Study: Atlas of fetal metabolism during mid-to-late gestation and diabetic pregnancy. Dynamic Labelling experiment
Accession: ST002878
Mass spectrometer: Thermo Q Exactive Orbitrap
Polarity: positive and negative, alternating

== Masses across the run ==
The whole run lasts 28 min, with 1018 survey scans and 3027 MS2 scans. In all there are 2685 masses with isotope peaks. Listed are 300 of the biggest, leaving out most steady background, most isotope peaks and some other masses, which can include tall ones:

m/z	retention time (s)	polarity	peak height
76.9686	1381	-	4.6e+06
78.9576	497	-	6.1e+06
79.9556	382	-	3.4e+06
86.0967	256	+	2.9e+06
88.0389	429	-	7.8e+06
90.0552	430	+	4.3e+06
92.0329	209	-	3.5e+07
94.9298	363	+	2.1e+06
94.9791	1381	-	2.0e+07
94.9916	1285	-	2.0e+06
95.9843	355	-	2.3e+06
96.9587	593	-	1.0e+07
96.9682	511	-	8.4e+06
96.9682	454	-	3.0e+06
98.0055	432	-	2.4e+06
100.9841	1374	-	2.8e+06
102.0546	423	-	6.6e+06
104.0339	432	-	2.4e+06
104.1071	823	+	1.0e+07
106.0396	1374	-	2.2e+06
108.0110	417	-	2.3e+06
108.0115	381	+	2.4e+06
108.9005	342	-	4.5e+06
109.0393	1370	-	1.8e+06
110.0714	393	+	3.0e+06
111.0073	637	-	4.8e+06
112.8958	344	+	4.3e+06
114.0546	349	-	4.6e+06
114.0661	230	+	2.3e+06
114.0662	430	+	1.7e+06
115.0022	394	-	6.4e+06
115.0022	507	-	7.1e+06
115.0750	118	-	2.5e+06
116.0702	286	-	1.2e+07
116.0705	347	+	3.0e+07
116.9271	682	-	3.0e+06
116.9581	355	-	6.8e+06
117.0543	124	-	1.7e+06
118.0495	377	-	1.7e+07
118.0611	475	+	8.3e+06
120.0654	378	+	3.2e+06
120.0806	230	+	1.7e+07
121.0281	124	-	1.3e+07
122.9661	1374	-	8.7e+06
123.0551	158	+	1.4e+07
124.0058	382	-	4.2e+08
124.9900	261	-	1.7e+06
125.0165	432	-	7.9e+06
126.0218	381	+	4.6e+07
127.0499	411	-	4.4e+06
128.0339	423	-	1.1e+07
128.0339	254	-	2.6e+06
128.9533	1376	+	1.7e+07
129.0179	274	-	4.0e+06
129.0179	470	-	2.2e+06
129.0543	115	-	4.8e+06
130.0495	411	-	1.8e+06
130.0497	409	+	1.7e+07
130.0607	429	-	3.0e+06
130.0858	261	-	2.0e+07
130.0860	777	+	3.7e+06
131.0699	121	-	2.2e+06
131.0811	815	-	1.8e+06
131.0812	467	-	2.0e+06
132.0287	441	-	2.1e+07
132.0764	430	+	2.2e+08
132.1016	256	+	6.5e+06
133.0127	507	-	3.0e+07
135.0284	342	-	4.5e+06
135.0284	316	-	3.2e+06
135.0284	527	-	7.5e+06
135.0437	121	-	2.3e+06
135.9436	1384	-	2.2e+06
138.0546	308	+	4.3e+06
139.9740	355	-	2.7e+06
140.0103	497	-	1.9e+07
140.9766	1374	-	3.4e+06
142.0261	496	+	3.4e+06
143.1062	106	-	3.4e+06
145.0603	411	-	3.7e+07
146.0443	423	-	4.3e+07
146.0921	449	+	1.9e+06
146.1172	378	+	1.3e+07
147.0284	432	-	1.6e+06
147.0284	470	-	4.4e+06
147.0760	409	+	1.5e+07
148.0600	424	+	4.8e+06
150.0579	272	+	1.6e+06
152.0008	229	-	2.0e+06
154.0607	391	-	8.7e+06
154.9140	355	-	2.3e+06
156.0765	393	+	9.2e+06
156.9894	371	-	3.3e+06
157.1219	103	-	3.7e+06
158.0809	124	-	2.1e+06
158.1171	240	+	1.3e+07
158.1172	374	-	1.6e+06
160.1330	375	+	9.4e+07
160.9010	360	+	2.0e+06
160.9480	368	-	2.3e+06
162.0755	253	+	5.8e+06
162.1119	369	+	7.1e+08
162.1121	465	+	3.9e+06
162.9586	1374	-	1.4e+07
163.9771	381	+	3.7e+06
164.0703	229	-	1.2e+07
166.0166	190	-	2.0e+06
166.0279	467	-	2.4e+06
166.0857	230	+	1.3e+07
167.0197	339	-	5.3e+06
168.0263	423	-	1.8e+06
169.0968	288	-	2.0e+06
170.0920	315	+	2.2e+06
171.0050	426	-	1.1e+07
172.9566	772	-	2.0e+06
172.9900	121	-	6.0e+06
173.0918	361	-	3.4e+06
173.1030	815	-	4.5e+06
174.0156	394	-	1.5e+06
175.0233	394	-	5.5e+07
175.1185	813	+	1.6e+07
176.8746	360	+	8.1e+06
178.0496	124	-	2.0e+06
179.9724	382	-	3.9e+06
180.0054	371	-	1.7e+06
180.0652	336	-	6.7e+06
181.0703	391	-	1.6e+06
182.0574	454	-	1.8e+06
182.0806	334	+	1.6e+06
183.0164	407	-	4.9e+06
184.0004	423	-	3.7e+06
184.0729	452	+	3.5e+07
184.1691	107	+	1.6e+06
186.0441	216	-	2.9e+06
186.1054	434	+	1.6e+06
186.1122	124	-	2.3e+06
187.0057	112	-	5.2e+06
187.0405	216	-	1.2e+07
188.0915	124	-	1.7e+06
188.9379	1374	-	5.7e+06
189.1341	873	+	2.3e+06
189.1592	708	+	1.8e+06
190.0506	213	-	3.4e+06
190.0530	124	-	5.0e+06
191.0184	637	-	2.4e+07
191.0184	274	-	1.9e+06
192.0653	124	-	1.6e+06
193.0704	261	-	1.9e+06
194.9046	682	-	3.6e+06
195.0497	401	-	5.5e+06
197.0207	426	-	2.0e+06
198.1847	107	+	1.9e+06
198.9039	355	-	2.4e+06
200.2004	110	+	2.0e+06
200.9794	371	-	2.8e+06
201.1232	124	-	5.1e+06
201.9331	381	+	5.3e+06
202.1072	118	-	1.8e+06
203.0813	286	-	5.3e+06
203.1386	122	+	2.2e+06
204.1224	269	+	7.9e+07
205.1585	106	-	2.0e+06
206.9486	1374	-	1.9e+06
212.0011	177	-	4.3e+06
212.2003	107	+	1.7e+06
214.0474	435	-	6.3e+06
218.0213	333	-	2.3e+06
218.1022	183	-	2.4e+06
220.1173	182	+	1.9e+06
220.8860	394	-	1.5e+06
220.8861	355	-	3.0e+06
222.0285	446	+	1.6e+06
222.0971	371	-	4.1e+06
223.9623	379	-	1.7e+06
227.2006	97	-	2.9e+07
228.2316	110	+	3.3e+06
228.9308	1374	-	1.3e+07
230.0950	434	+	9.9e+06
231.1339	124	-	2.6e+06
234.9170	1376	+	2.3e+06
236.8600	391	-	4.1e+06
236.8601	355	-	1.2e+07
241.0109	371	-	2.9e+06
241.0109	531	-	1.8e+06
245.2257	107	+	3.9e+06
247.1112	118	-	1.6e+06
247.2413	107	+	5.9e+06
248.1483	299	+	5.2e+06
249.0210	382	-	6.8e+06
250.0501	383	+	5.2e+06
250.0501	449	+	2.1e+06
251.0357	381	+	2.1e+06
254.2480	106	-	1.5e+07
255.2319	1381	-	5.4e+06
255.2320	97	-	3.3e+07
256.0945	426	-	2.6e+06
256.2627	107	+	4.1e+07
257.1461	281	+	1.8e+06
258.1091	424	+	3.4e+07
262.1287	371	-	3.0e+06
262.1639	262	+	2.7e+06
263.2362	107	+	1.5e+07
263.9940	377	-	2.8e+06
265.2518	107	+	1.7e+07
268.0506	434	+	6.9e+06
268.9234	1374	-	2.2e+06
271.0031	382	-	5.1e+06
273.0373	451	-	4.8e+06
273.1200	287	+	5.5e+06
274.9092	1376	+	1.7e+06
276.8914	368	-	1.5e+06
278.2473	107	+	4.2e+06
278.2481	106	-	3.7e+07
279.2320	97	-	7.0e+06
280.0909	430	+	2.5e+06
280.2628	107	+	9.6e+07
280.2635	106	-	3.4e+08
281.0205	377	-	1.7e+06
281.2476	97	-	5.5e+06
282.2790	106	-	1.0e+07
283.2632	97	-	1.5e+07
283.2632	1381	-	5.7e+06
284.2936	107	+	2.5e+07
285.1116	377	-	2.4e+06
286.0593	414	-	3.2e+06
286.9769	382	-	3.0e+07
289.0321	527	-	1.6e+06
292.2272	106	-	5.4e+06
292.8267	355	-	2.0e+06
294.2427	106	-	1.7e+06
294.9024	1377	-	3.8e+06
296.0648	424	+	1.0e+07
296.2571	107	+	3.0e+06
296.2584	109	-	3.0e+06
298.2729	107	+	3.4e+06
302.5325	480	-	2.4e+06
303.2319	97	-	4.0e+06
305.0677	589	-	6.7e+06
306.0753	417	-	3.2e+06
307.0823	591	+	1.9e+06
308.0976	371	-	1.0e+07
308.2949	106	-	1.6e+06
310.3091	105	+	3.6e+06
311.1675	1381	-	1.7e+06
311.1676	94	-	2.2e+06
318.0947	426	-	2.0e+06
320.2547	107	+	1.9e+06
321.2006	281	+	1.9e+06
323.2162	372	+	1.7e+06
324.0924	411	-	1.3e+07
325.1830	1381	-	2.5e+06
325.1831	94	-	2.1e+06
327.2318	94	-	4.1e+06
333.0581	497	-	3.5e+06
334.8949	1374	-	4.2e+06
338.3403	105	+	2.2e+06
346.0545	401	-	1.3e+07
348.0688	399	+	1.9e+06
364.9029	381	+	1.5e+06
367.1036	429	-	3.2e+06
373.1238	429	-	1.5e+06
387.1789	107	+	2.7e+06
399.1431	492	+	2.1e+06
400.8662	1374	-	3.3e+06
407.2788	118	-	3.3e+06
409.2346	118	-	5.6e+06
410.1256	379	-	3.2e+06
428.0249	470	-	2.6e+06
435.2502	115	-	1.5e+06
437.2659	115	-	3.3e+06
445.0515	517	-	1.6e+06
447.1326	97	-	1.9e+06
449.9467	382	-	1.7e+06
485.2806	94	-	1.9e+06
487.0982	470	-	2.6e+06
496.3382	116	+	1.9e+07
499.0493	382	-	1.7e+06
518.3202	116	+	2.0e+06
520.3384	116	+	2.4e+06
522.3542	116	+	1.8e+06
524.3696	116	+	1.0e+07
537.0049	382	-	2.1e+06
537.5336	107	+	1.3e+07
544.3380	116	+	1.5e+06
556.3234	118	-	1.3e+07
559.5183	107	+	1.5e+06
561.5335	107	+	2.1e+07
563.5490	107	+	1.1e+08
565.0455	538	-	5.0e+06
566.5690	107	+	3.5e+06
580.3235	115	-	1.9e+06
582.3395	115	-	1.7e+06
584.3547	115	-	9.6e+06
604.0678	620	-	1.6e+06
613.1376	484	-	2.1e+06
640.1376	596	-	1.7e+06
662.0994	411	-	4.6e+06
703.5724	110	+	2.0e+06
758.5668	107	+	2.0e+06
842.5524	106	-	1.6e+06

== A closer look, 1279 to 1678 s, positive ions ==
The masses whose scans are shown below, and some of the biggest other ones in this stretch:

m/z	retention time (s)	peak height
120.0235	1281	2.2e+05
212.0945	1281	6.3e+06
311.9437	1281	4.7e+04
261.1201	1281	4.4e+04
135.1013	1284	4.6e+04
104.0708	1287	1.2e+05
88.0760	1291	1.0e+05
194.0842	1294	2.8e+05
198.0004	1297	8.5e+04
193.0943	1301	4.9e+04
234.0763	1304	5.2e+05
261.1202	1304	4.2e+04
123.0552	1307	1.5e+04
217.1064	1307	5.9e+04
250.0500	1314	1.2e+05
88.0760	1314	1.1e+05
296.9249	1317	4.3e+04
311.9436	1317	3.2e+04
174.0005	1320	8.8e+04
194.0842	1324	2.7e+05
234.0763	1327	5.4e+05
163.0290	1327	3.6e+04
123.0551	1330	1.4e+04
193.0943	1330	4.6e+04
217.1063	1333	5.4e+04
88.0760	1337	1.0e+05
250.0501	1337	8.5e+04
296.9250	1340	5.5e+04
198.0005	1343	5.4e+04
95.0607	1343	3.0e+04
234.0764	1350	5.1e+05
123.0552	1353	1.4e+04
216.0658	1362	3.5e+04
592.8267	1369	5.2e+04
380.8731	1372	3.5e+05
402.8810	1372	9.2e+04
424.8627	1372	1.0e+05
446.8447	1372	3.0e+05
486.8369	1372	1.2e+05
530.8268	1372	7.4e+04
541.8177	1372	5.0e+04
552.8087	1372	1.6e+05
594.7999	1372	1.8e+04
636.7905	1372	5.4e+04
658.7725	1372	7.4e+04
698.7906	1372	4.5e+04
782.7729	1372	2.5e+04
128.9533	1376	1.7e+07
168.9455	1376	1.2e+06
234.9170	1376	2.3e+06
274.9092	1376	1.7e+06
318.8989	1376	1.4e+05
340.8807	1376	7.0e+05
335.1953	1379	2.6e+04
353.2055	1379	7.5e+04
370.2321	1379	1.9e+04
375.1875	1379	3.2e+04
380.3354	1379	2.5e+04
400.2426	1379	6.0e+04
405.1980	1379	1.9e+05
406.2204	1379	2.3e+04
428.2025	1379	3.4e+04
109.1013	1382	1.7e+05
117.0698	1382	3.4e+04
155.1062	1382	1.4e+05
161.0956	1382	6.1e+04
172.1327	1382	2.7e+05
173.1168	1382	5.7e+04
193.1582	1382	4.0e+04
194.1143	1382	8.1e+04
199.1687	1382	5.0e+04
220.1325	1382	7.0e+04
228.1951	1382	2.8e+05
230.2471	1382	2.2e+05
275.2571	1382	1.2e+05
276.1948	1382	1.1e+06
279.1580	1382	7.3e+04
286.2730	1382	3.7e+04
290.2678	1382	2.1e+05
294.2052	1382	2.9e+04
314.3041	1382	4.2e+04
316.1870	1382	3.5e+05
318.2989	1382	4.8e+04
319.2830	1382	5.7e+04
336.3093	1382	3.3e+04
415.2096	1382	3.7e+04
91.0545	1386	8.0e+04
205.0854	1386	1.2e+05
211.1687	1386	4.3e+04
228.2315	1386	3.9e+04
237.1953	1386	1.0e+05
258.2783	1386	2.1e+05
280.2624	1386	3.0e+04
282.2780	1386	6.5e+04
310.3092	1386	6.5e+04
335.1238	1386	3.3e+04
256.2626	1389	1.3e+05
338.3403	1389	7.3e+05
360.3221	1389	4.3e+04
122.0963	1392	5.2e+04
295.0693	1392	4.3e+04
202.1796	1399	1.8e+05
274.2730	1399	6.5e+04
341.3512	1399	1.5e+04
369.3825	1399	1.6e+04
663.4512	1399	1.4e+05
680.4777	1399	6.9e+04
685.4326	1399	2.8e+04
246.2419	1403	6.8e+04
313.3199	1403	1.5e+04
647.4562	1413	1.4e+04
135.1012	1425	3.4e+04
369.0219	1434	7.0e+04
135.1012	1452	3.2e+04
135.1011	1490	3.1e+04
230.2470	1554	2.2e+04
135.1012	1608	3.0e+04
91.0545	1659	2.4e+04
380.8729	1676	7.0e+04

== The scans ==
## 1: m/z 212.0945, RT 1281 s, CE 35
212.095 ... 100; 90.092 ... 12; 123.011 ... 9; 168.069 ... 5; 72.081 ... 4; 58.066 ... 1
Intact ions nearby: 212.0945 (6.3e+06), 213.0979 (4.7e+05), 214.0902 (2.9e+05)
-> The ion is C7H18NO4S+. Likely class: Organic sulfonic acids and derivatives.
Peak assignments:
- m/z 58.066 C3H8N+ (loss of C4H10O4S)
- m/z 72.081 C4H10N+ (loss of C3H8O4S)
- m/z 90.092 C4H12NO+ (loss of C3H6O3S)
- m/z 123.011 C3H7O3S+ (loss of C4H11NO)
- m/z 168.069 C5H14NO3S+ (loss of C2H4O)
- m/z 212.095 C7H18NO4S+ (precursor)

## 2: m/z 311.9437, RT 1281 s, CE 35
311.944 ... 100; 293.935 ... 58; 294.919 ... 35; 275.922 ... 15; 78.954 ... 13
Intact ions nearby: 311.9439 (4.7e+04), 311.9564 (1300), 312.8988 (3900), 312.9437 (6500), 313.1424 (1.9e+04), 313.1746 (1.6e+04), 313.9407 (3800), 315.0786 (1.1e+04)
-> Reads as inorganic or metal-containing ion. This scan alone may not settle the call.

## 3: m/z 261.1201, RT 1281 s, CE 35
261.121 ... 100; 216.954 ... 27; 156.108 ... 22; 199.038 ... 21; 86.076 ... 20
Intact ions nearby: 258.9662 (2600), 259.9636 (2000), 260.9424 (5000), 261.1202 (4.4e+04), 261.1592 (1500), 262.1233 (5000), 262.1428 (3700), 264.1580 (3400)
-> The ion is C12H18N2NaO3+. Another ion of the same compound would help confirm this.

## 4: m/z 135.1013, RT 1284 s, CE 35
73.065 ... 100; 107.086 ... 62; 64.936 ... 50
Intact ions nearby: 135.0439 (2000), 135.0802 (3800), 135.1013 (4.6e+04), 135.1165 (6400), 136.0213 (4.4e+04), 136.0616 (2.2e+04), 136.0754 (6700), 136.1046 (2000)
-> Likely formula C6H14O3 ([M+H]+, ion C6H15O3+).

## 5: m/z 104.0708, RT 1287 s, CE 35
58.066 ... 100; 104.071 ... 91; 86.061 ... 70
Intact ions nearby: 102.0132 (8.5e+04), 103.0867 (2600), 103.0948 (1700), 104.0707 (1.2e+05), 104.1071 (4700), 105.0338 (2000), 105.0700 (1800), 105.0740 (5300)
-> [M+H]+ of C4H9NO2; a weak lead is 3-aminoisobutanoic acid, CC(CN)C(=O)O or something close to it.
Possible structures for C4H9NO2 [M+H]+ (probability):
- 3-aminoisobutanoic acid, CC(CN)C(=O)O (50%)
- other (50%)
Peak assignments:
- m/z 58.066 C3H8N+ (loss of CH2O2)
- m/z 86.061 C4H8NO+ (loss of H2O)
- m/z 104.071 C4H10NO2+ (precursor)

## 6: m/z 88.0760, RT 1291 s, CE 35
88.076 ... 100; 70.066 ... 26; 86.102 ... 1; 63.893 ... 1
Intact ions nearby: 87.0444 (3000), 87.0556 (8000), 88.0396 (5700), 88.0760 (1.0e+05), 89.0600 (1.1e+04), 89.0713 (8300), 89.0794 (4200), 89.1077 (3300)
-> Likely formula C4H9NO ([M+H]+, ion C4H10NO+). This scan alone may not settle the call.
Possible structures for C4H9NO [M+H]+ (probability):
- 2-(1-Aziridinyl)ethanol, OCCN1CC1 (18%)
- Isobutyramide, CC(C)C(N)=O (5%)
- Dimethylacetamide, CC(=O)N(C)C (3%)
- other (74%)
Peak assignments:
- m/z 70.066 C4H8N+ (loss of H2O)
- m/z 88.076 C4H10NO+ (precursor)

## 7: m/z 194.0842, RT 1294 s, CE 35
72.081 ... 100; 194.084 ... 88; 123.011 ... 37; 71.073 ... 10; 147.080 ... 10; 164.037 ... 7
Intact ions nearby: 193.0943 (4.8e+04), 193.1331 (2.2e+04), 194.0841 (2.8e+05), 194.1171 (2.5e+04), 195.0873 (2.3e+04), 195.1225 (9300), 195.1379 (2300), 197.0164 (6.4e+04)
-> Ion formula probably C7H16NO3S+.
Peak assignments:
- m/z 72.081 C4H10N+ (loss of C3H6O3S)
- m/z 123.011 C3H7O3S+ (loss of C4H9N)
- m/z 164.037 C5H10NO3S+ (loss of C2H6)
- m/z 194.084 C7H16NO3S+ (precursor)

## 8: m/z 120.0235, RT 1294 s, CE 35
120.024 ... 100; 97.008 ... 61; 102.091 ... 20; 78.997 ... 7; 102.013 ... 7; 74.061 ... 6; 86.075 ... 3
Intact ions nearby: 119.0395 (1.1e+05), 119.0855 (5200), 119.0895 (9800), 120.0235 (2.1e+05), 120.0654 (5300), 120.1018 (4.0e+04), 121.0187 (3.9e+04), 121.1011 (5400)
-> Precursor loses H2O to 102.013.

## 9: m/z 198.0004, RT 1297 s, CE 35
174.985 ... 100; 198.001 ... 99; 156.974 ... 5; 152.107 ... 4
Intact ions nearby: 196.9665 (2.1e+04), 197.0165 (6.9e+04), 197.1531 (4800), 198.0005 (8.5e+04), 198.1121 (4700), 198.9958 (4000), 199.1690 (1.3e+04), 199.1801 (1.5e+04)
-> Reads as inorganic or metal-containing ion.

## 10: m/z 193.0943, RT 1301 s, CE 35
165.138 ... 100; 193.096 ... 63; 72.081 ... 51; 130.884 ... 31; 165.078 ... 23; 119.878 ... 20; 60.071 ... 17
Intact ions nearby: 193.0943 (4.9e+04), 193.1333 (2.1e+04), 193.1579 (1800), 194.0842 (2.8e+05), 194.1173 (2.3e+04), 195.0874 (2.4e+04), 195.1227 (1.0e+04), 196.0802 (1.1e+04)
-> The ion is C8H14N2NaO2+. Another ion of the same compound would help confirm this.

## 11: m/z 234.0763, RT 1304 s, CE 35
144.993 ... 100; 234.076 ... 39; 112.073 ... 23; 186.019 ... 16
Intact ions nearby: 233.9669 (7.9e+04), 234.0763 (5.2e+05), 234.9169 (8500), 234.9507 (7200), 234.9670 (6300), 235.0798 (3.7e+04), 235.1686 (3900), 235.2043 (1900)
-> Tentatively C[N+](C)(CCO)CCCS(=O)(=O)[O-] (C7H17NO4S, [M+Na]+). Likely class: Organic sulfonic acids and derivatives.
Possible structures for C7H17NO4S [M+Na]+ (probability):
- C[N+](C)(CCO)CCCS(=O)(=O)[O-] (53%)
- other (47%)
Peak assignments:
- m/z 112.073 C4H11NNaO+ (loss of C3H6O3S)
- m/z 144.993 C3H6NaO3S+ (loss of C4H11NO)
- m/z 234.076 C7H17NNaO4S+ (precursor)

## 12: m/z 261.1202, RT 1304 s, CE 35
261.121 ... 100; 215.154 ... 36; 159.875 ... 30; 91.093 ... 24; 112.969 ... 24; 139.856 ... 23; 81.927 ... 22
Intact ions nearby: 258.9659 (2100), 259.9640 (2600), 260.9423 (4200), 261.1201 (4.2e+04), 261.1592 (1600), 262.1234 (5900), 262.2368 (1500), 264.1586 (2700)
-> The ion is C12H18N2NaO3+. Another ion of the same compound would help confirm this. Much of the strong signal is not assigned to this ion.

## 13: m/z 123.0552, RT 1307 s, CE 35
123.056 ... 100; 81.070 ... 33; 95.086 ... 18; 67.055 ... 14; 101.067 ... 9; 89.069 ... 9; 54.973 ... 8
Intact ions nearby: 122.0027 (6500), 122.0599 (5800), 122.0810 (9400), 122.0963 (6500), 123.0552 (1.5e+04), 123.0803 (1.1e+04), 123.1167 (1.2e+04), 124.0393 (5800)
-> The ion is C6H7N2O+. This scan alone may not settle the call. The spectrum may be mixed.

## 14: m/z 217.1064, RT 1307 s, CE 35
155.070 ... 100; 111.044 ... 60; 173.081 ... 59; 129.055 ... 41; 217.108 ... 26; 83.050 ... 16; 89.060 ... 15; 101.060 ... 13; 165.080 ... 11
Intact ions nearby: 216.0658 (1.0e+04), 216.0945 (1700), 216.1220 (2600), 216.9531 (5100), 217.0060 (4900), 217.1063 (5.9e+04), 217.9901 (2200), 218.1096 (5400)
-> [M+H]+ of C10H16O5; a weak lead is Lactone G (AA-DEG), O=C1CCCCC(=O)OCCOCCO1 or something close to it.
Possible structures for C10H16O5 [M+H]+ (probability):
- Lactone G (AA-DEG), O=C1CCCCC(=O)OCCOCCO1 (31%)
- other (69%)
Peak assignments:
- m/z 83.050 C5H7O+ (loss of C5H10O4)
- m/z 89.060 C4H9O2+ (loss of C6H8O3)
- m/z 101.060 C5H9O2+ (loss of C5H8O3)
- m/z 111.044 C6H7O2+ (loss of C4H10O3)
- m/z 129.055 C6H9O3+ (loss of C4H8O2)
- m/z 155.070 C8H11O3+ (loss of C2H6O2)
- m/z 173.081 C8H13O4+ (loss of C2H4O)
- m/z 217.108 C10H17O5+ (precursor)

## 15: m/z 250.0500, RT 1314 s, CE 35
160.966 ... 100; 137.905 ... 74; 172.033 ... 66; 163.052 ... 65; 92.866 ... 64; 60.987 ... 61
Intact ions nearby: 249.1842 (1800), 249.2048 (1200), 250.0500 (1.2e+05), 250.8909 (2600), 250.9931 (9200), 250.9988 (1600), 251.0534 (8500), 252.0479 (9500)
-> Reads as inorganic or metal-containing ion.

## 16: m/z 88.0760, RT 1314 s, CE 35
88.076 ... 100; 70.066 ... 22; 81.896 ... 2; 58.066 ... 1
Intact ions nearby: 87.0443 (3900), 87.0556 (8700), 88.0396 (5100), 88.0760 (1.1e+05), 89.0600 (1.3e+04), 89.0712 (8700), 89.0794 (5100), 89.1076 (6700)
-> Likely formula C4H9NO ([M+H]+, ion C4H10NO+). This scan alone may not settle the call.
Possible structures for C4H9NO [M+H]+ (probability):
- Dimethylacetamide, CC(=O)N(C)C (12%)
- 1-hydroxy-2,2-dimethylaziridine, CC1(C)CN1O (5%)
- Isobutyramide, CC(C)C(N)=O (5%)
- other (78%)
Peak assignments:
- m/z 58.066 C3H8N+ (loss of CH2O)
- m/z 70.066 C4H8N+ (loss of H2O)
- m/z 88.076 C4H10NO+ (precursor)

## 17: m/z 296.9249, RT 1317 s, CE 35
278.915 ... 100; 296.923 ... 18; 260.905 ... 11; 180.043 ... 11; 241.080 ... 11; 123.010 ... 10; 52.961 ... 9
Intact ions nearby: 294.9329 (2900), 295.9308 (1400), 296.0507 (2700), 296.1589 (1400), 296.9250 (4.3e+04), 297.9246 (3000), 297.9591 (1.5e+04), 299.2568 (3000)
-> Precursor loses H2O to 278.915, 2 H2O to 260.905.

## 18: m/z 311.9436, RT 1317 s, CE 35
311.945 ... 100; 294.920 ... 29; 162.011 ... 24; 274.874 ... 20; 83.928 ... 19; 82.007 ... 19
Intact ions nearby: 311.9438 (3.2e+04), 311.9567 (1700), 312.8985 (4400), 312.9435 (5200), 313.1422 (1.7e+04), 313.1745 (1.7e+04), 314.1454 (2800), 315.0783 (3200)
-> Reads as inorganic or metal-containing ion.

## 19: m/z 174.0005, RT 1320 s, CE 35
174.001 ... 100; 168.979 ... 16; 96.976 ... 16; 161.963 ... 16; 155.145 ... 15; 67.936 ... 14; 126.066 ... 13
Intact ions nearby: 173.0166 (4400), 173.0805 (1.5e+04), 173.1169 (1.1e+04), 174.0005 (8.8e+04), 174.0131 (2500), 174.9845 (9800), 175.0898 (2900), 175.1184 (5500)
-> Reads as inorganic or metal-containing ion.

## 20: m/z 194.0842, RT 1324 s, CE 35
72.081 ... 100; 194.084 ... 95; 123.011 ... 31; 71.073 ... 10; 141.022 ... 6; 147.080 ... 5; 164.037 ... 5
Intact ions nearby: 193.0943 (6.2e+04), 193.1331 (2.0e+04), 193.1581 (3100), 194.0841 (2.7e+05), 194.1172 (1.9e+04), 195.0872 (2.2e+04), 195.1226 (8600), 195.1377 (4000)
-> Ion formula probably C7H16NO3S+.
Peak assignments:
- m/z 72.081 C4H10N+ (loss of C3H6O3S)
- m/z 123.011 C3H7O3S+ (loss of C4H9N)
- m/z 164.037 C5H10NO3S+ (loss of C2H6)
- m/z 194.084 C7H16NO3S+ (precursor)

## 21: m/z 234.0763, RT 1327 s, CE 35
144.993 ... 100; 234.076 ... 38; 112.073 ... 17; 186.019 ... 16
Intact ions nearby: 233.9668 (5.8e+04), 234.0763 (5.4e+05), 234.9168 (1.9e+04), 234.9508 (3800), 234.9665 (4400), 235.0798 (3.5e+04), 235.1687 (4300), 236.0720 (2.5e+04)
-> Tentatively C[N+](C)(CCO)CCCS(=O)(=O)[O-] (C7H17NO4S, [M+Na]+). Likely class: Organic sulfonic acids and derivatives.
Possible structures for C7H17NO4S [M+Na]+ (probability):
- C[N+](C)(CCO)CCCS(=O)(=O)[O-] (53%)
- other (47%)
Peak assignments:
- m/z 112.073 C4H11NNaO+ (loss of C3H6O3S)
- m/z 144.993 C3H6NaO3S+ (loss of C4H11NO)
- m/z 234.076 C7H17NNaO4S+ (precursor)

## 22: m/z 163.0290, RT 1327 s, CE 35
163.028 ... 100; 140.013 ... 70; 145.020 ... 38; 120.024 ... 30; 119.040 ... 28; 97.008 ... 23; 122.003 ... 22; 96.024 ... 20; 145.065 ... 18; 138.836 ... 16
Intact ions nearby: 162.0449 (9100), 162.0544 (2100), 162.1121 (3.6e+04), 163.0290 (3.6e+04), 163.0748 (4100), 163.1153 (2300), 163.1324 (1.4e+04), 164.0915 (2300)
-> Precursor loses H2O to 145.020, HNCO to 120.024, CO2 to 119.040.

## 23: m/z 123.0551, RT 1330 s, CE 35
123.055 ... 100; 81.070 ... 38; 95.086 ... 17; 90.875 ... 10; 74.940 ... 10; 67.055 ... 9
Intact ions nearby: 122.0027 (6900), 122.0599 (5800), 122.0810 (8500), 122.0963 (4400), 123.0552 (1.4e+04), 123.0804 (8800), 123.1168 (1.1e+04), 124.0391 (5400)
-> The ion is C6H7N2O+. This scan alone may not settle the call. The spectrum may be mixed.

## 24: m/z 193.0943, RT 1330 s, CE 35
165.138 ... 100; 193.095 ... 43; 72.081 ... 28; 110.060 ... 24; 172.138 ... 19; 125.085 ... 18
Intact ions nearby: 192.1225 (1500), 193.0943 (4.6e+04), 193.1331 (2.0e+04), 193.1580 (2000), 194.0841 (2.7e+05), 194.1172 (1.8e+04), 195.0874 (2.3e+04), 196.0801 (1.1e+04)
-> The ion is C8H14N2NaO2+. Another ion of the same compound would help confirm this.

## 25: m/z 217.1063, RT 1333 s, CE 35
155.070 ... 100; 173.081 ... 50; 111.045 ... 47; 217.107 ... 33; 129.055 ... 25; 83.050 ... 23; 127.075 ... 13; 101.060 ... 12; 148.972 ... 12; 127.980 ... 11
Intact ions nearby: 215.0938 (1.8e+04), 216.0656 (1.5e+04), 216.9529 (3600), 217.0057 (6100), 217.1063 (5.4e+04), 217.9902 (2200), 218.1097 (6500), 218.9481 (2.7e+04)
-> [M+H]+ of C10H16O5; a weak lead is Lactone G (AA-DEG), O=C1CCCCC(=O)OCCOCCO1 or something close to it.
Possible structures for C10H16O5 [M+H]+ (probability):
- Lactone G (AA-DEG), O=C1CCCCC(=O)OCCOCCO1 (30%)
- other (70%)
Peak assignments:
- m/z 83.050 C5H7O+ (loss of C5H10O4)
- m/z 101.060 C5H9O2+ (loss of C5H8O3)
- m/z 111.045 C6H7O2+ (loss of C4H10O3)
- m/z 127.075 C7H11O2+ (loss of C3H6O3)
- m/z 129.055 C6H9O3+ (loss of C4H8O2)
- m/z 155.070 C8H11O3+ (loss of C2H6O2)
- m/z 173.081 C8H13O4+ (loss of C2H4O)
- m/z 217.107 C10H17O5+ (precursor)

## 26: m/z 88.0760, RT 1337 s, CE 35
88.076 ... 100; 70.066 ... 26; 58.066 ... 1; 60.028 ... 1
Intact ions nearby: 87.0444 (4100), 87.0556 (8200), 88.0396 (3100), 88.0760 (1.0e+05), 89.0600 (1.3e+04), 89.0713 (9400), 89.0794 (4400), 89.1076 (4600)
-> Likely formula C4H9NO ([M+H]+, ion C4H10NO+). This scan alone may not settle the call.
Possible structures (probability):
- 2-(1-Aziridinyl)ethanol, OCCN1CC1 as [M+H]+ (16%)
- Morpholine, C1COCCN1 as [M+H]+ (6%)
- Diethanolamine, OCCNCCO as [M+H-H2O]+ (5%)
- pyrrolidin-3-ol, OC1CCNC1 as [M+H]+ (3%)
- other (70%)
Peak assignments:
- m/z 58.066 C3H8N+ (loss of CH2O)
- m/z 70.066 C4H8N+ (loss of H2O)
- m/z 88.076 C4H10NO+ (precursor)

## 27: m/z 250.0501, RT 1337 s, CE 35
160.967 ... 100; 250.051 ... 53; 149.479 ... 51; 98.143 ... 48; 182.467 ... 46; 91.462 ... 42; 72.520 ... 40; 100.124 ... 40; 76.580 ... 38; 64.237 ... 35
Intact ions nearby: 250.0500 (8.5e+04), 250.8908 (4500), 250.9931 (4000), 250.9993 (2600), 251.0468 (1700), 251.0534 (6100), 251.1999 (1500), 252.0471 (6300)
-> The ion is C7H17KNO4S+. Another ion of the same compound would help confirm this. Much of the strong signal is not assigned to this ion.

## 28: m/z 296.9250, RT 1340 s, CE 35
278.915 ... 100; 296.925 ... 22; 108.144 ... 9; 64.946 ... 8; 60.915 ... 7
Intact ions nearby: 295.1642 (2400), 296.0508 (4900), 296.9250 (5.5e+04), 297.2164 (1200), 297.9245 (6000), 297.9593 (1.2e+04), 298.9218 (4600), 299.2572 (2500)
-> Reads as inorganic or metal-containing ion.

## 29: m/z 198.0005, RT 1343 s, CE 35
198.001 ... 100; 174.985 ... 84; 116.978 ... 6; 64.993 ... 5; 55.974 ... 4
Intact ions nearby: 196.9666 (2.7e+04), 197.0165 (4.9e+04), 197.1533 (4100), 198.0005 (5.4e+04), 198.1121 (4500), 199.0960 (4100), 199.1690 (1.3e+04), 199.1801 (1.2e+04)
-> Reads as inorganic or metal-containing ion.

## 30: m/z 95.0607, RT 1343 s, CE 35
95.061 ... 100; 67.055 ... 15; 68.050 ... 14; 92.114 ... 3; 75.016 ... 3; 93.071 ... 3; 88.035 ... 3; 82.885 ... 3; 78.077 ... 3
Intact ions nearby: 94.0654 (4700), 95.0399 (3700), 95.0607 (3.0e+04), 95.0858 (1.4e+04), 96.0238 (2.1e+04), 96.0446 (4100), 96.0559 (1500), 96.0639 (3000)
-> The ion is C5H7N2+. This scan alone may not settle the call.

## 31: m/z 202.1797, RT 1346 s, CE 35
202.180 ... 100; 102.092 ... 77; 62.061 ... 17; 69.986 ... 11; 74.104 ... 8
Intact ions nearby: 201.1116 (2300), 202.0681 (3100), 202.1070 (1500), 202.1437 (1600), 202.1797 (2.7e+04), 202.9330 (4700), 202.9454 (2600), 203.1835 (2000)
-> [M+H]+ of C11H23NO2, probably 4-Hydroxy-1-(2-hydroxyethyl)-2,2,6,6-tetramethylpiperidine, CC1(C)CC(O)CC(C)(C)N1CCO.
Possible structures for C11H23NO2 [M+H]+ (probability):
- 4-Hydroxy-1-(2-hydroxyethyl)-2,2,6,6-tetramethylpiperidine, CC1(C)CC(O)CC(C)(C)N1CCO (77%)
- other (23%)
Peak assignments:
- m/z 62.061 C2H8NO+ (loss of C9H16O)
- m/z 102.092 C5H12NO+ (loss of C6H12O)
- m/z 202.180 C11H24NO2+ (precursor)

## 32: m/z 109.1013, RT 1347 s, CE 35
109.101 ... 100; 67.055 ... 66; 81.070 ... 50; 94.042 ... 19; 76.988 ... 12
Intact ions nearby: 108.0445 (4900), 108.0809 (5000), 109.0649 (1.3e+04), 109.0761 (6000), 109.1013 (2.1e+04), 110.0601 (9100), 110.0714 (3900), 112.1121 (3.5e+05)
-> Ion formula probably C8H13+.
Peak assignments:
- m/z 67.055 C5H7+ (loss of C3H6)
- m/z 81.070 C6H9+ (loss of C2H4)
- m/z 109.101 C8H13+ (precursor)

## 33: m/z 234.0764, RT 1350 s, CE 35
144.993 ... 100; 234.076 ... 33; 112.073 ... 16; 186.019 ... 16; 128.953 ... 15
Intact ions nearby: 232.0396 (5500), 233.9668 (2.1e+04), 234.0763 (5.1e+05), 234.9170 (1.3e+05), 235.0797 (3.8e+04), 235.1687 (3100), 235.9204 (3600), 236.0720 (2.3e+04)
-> Tentatively C[N+](C)(CCO)CCCS(=O)(=O)[O-] (C7H17NO4S, [M+Na]+). Likely class: Organic sulfonic acids and derivatives.
Possible structures for C7H17NO4S [M+Na]+ (probability):
- C[N+](C)(CCO)CCCS(=O)(=O)[O-] (53%)
- other (47%)
Peak assignments:
- m/z 112.073 C4H11NNaO+ (loss of C3H6O3S)
- m/z 144.993 C3H6NaO3S+ (loss of C4H11NO)
- m/z 234.076 C7H17NNaO4S+ (precursor)

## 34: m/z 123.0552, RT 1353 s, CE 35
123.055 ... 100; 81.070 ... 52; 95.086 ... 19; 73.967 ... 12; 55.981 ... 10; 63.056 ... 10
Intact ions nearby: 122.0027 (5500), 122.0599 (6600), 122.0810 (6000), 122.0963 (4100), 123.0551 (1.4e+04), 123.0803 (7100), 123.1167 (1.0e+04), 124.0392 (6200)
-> Ion formula probably C6H7N2O+. The spectrum may be mixed.

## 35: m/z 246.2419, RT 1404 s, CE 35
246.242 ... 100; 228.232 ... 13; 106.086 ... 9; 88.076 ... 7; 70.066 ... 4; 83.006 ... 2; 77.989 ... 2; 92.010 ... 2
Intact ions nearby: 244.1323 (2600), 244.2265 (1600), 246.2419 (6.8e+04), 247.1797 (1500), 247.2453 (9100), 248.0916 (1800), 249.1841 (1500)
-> The ion is C14H32NO2+. Likely class: Fatty Acyls.
Peak assignments:
- m/z 228.232 C14H30NO+ (loss of H2O)
- m/z 246.242 C14H32NO2+ (precursor)

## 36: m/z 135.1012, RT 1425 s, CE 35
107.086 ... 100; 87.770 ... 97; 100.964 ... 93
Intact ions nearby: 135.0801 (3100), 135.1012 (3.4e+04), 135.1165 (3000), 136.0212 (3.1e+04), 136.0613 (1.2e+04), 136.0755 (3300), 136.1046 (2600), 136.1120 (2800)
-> Ion formula probably C6H15O3+. This scan alone may not settle the call. Much of the strong signal is not assigned to this ion.

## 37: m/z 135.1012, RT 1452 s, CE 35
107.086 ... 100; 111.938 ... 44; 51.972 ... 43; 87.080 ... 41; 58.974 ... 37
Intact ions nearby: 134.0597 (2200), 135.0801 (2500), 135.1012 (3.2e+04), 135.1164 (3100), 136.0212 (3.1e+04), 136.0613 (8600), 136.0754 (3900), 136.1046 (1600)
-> Ion formula probably C6H15O3+. Much of the strong signal is not assigned to this ion.

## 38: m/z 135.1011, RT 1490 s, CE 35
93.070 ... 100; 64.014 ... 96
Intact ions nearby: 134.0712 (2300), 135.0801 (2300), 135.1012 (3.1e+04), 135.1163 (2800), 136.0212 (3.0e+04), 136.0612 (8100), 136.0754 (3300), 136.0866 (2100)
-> The ion is C6H15O3+. This scan alone may not settle the call.

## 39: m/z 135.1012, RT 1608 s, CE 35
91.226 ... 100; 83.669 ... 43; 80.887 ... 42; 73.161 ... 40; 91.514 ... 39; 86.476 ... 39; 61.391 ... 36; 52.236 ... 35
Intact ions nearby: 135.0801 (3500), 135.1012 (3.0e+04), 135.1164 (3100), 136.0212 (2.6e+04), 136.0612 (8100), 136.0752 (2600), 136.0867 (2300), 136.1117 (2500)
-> The ion is C6H15O3+. This scan alone may not settle the call. Much of the strong signal is not assigned to this ion.

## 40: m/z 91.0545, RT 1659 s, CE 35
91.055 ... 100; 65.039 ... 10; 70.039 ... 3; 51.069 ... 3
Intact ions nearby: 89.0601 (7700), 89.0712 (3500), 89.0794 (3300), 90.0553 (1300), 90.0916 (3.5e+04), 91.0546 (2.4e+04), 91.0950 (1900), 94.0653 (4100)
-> The ion is C7H7+. Possibly formed in the source.
Peak assignments:
- m/z 65.039 C5H5+ (loss of C2H2)
- m/z 91.055 C7H7+ (precursor)

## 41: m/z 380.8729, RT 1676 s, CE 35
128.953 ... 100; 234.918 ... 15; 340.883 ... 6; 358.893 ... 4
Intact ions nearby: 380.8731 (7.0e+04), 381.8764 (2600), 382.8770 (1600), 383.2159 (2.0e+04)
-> Reads as inorganic or metal-containing ion.

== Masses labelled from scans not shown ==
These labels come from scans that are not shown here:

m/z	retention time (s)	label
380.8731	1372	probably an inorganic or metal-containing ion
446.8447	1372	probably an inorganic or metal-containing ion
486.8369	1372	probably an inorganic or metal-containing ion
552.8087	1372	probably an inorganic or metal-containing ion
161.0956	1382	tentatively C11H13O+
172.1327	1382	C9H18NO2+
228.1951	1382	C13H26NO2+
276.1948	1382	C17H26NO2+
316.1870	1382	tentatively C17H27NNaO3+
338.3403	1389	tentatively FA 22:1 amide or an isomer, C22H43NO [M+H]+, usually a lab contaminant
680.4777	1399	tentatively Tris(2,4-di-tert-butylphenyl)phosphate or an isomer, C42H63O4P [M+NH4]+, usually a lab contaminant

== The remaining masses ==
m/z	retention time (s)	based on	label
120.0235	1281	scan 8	unknown
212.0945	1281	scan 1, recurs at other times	C7H18NO4S+ (perhaps background, or a peak's tail)
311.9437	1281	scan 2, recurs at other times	probably an inorganic or metal-containing ion (perhaps background, or a peak's tail)
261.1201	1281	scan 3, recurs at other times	probably C12H18N2NaO3+ (perhaps background, or a peak's tail)
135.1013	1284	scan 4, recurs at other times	probably C6H14O3 [M+H]+ (perhaps background, or a peak's tail)
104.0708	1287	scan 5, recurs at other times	tentatively 3-aminoisobutanoic acid or an isomer, C4H9NO2 [M+H]+ (perhaps background, or a peak's tail)
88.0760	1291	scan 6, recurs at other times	probably C4H9NO [M+H]+ (perhaps background, or a peak's tail)
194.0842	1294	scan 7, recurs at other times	tentatively C7H16NO3S+ (perhaps background, or a peak's tail)
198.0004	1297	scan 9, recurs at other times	probably an inorganic or metal-containing ion (perhaps background, or a peak's tail)
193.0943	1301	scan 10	probably C8H14N2NaO2+
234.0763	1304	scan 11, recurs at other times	tentatively C[N+](C)(CCO)CCCS(=O)(=O)[O-], C7H17NO4S [M+Na]+, usually a lab contaminant (perhaps background, or a peak's tail)
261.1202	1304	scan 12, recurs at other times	probably C12H18N2NaO3+ (the spectrum may be mixed) (perhaps background, or a peak's tail)
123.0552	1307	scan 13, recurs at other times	probably C6H7N2O+ (the spectrum may be mixed) (perhaps background, or a peak's tail)
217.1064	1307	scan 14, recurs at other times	tentatively Lactone G (AA-DEG) or an isomer, C10H16O5 [M+H]+, usually a lab contaminant (perhaps background, or a peak's tail)
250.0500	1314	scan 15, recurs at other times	probably an inorganic or metal-containing ion (perhaps background, or a peak's tail)
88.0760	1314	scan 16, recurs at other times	probably C4H9NO [M+H]+ (perhaps background, or a peak's tail)
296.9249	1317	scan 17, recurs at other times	unknown (perhaps background, or a peak's tail)
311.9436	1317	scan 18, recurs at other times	probably an inorganic or metal-containing ion (perhaps background, or a peak's tail)
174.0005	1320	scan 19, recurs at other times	probably an inorganic or metal-containing ion (perhaps background, or a peak's tail)
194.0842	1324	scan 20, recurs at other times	tentatively C7H16NO3S+ (perhaps background, or a peak's tail)
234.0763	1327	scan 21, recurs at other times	tentatively C[N+](C)(CCO)CCCS(=O)(=O)[O-], C7H17NO4S [M+Na]+, usually a lab contaminant (perhaps background, or a peak's tail)
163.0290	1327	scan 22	unknown
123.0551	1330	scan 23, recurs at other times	probably C6H7N2O+ (the spectrum may be mixed) (perhaps background, or a peak's tail)
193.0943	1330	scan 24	probably C8H14N2NaO2+
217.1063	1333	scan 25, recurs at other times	tentatively Lactone G (AA-DEG) or an isomer, C10H16O5 [M+H]+, usually a lab contaminant (perhaps background, or a peak's tail)
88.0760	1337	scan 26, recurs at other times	probably C4H9NO [M+H]+ (perhaps background, or a peak's tail)
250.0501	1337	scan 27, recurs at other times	probably C7H17KNO4S+ (the spectrum may be mixed) (perhaps background, or a peak's tail)
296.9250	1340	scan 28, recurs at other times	probably an inorganic or metal-containing ion (perhaps background, or a peak's tail)
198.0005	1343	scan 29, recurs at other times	probably an inorganic or metal-containing ion (perhaps background, or a peak's tail)
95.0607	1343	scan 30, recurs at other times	probably C5H7N2+ (perhaps background, or a peak's tail)
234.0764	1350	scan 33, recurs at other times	tentatively C[N+](C)(CCO)CCCS(=O)(=O)[O-], C7H17NO4S [M+Na]+, usually a lab contaminant (perhaps background, or a peak's tail)
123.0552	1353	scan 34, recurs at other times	tentatively C6H7N2O+ (the spectrum may be mixed) (perhaps background, or a peak's tail)
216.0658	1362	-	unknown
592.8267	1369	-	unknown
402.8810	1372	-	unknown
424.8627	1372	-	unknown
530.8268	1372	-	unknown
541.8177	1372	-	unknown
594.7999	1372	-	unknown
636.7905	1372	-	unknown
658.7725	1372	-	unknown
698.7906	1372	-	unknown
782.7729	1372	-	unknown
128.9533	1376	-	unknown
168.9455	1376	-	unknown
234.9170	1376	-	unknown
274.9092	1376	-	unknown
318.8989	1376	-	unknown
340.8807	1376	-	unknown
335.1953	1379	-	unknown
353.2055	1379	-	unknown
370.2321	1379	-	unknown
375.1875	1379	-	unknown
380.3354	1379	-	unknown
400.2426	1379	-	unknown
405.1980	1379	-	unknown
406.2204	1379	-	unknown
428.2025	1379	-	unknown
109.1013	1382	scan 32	tentatively C8H13+
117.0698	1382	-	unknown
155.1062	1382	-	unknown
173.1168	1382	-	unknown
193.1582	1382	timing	probably [M+H-H2O]+ of the molecule that gives 228.1951 (C13H22O2)
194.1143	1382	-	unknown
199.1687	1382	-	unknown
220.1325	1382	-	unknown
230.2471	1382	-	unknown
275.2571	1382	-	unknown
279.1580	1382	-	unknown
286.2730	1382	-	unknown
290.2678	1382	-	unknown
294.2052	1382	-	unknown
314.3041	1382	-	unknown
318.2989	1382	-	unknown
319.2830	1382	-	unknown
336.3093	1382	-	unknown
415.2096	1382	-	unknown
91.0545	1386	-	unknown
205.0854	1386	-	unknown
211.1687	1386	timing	probably [M+H]+ of the molecule that gives 228.1951 (C13H22O2)
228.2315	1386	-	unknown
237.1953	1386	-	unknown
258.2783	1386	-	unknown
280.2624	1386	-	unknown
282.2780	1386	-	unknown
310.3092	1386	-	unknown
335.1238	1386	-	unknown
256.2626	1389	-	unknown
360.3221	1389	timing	probably [M+Na]+ of the molecule that gives 338.3403 (tentatively FA 22:1 amide or an isomer), usually a lab contaminant
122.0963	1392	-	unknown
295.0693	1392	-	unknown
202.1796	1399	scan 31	likely 4-Hydroxy-1-(2-hydroxyethyl)-2,2,6,6-tetramethylpiperidine, C11H23NO2 [M+H]+, usually a lab contaminant
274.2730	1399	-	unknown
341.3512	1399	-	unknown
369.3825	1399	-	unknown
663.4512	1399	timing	probably [M+H]+ of the molecule that gives 680.4777 (tentatively Tris(2,4-di-tert-butylphenyl)phosphate or an isomer), usually a lab contaminant
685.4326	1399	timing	probably [M+Na]+ of the molecule that gives 680.4777 (tentatively Tris(2,4-di-tert-butylphenyl)phosphate or an isomer), usually a lab contaminant
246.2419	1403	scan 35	C14H32NO2+
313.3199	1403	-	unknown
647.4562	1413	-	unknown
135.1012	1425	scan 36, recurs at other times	tentatively C6H15O3+ (the spectrum may be mixed) (perhaps background, or a peak's tail)
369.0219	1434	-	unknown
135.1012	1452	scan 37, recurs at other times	tentatively C6H15O3+ (the spectrum may be mixed) (perhaps background, or a peak's tail)
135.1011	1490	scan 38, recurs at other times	probably C6H15O3+ (perhaps background, or a peak's tail)
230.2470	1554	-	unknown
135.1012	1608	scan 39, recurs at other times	probably C6H15O3+ (the spectrum may be mixed) (perhaps background, or a peak's tail)
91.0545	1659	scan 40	probably C7H7+
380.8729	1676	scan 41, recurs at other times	probably an inorganic or metal-containing ion (perhaps background, or a peak's tail)

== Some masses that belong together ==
- At 1382 s, 3 masses probably come from one molecule, C13H22O2: 228.1951 [M+NH4]+, 211.1687 [M+H]+ and 193.1582 [M+H-H2O]+.
- At 1389 s, 2 masses probably come from one molecule, tentatively FA 22:1 amide or an isomer (C22H43NO), usually a lab contaminant: 338.3403 [M+H]+ and 360.3221 [M+Na]+.
- At 1399 s, 3 masses probably come from one molecule, tentatively Tris(2,4-di-tert-butylphenyl)phosphate or an isomer (C42H63O4P), usually a lab contaminant: 680.4777 [M+NH4]+, 663.4512 [M+H]+ and 685.4326 [M+Na]+.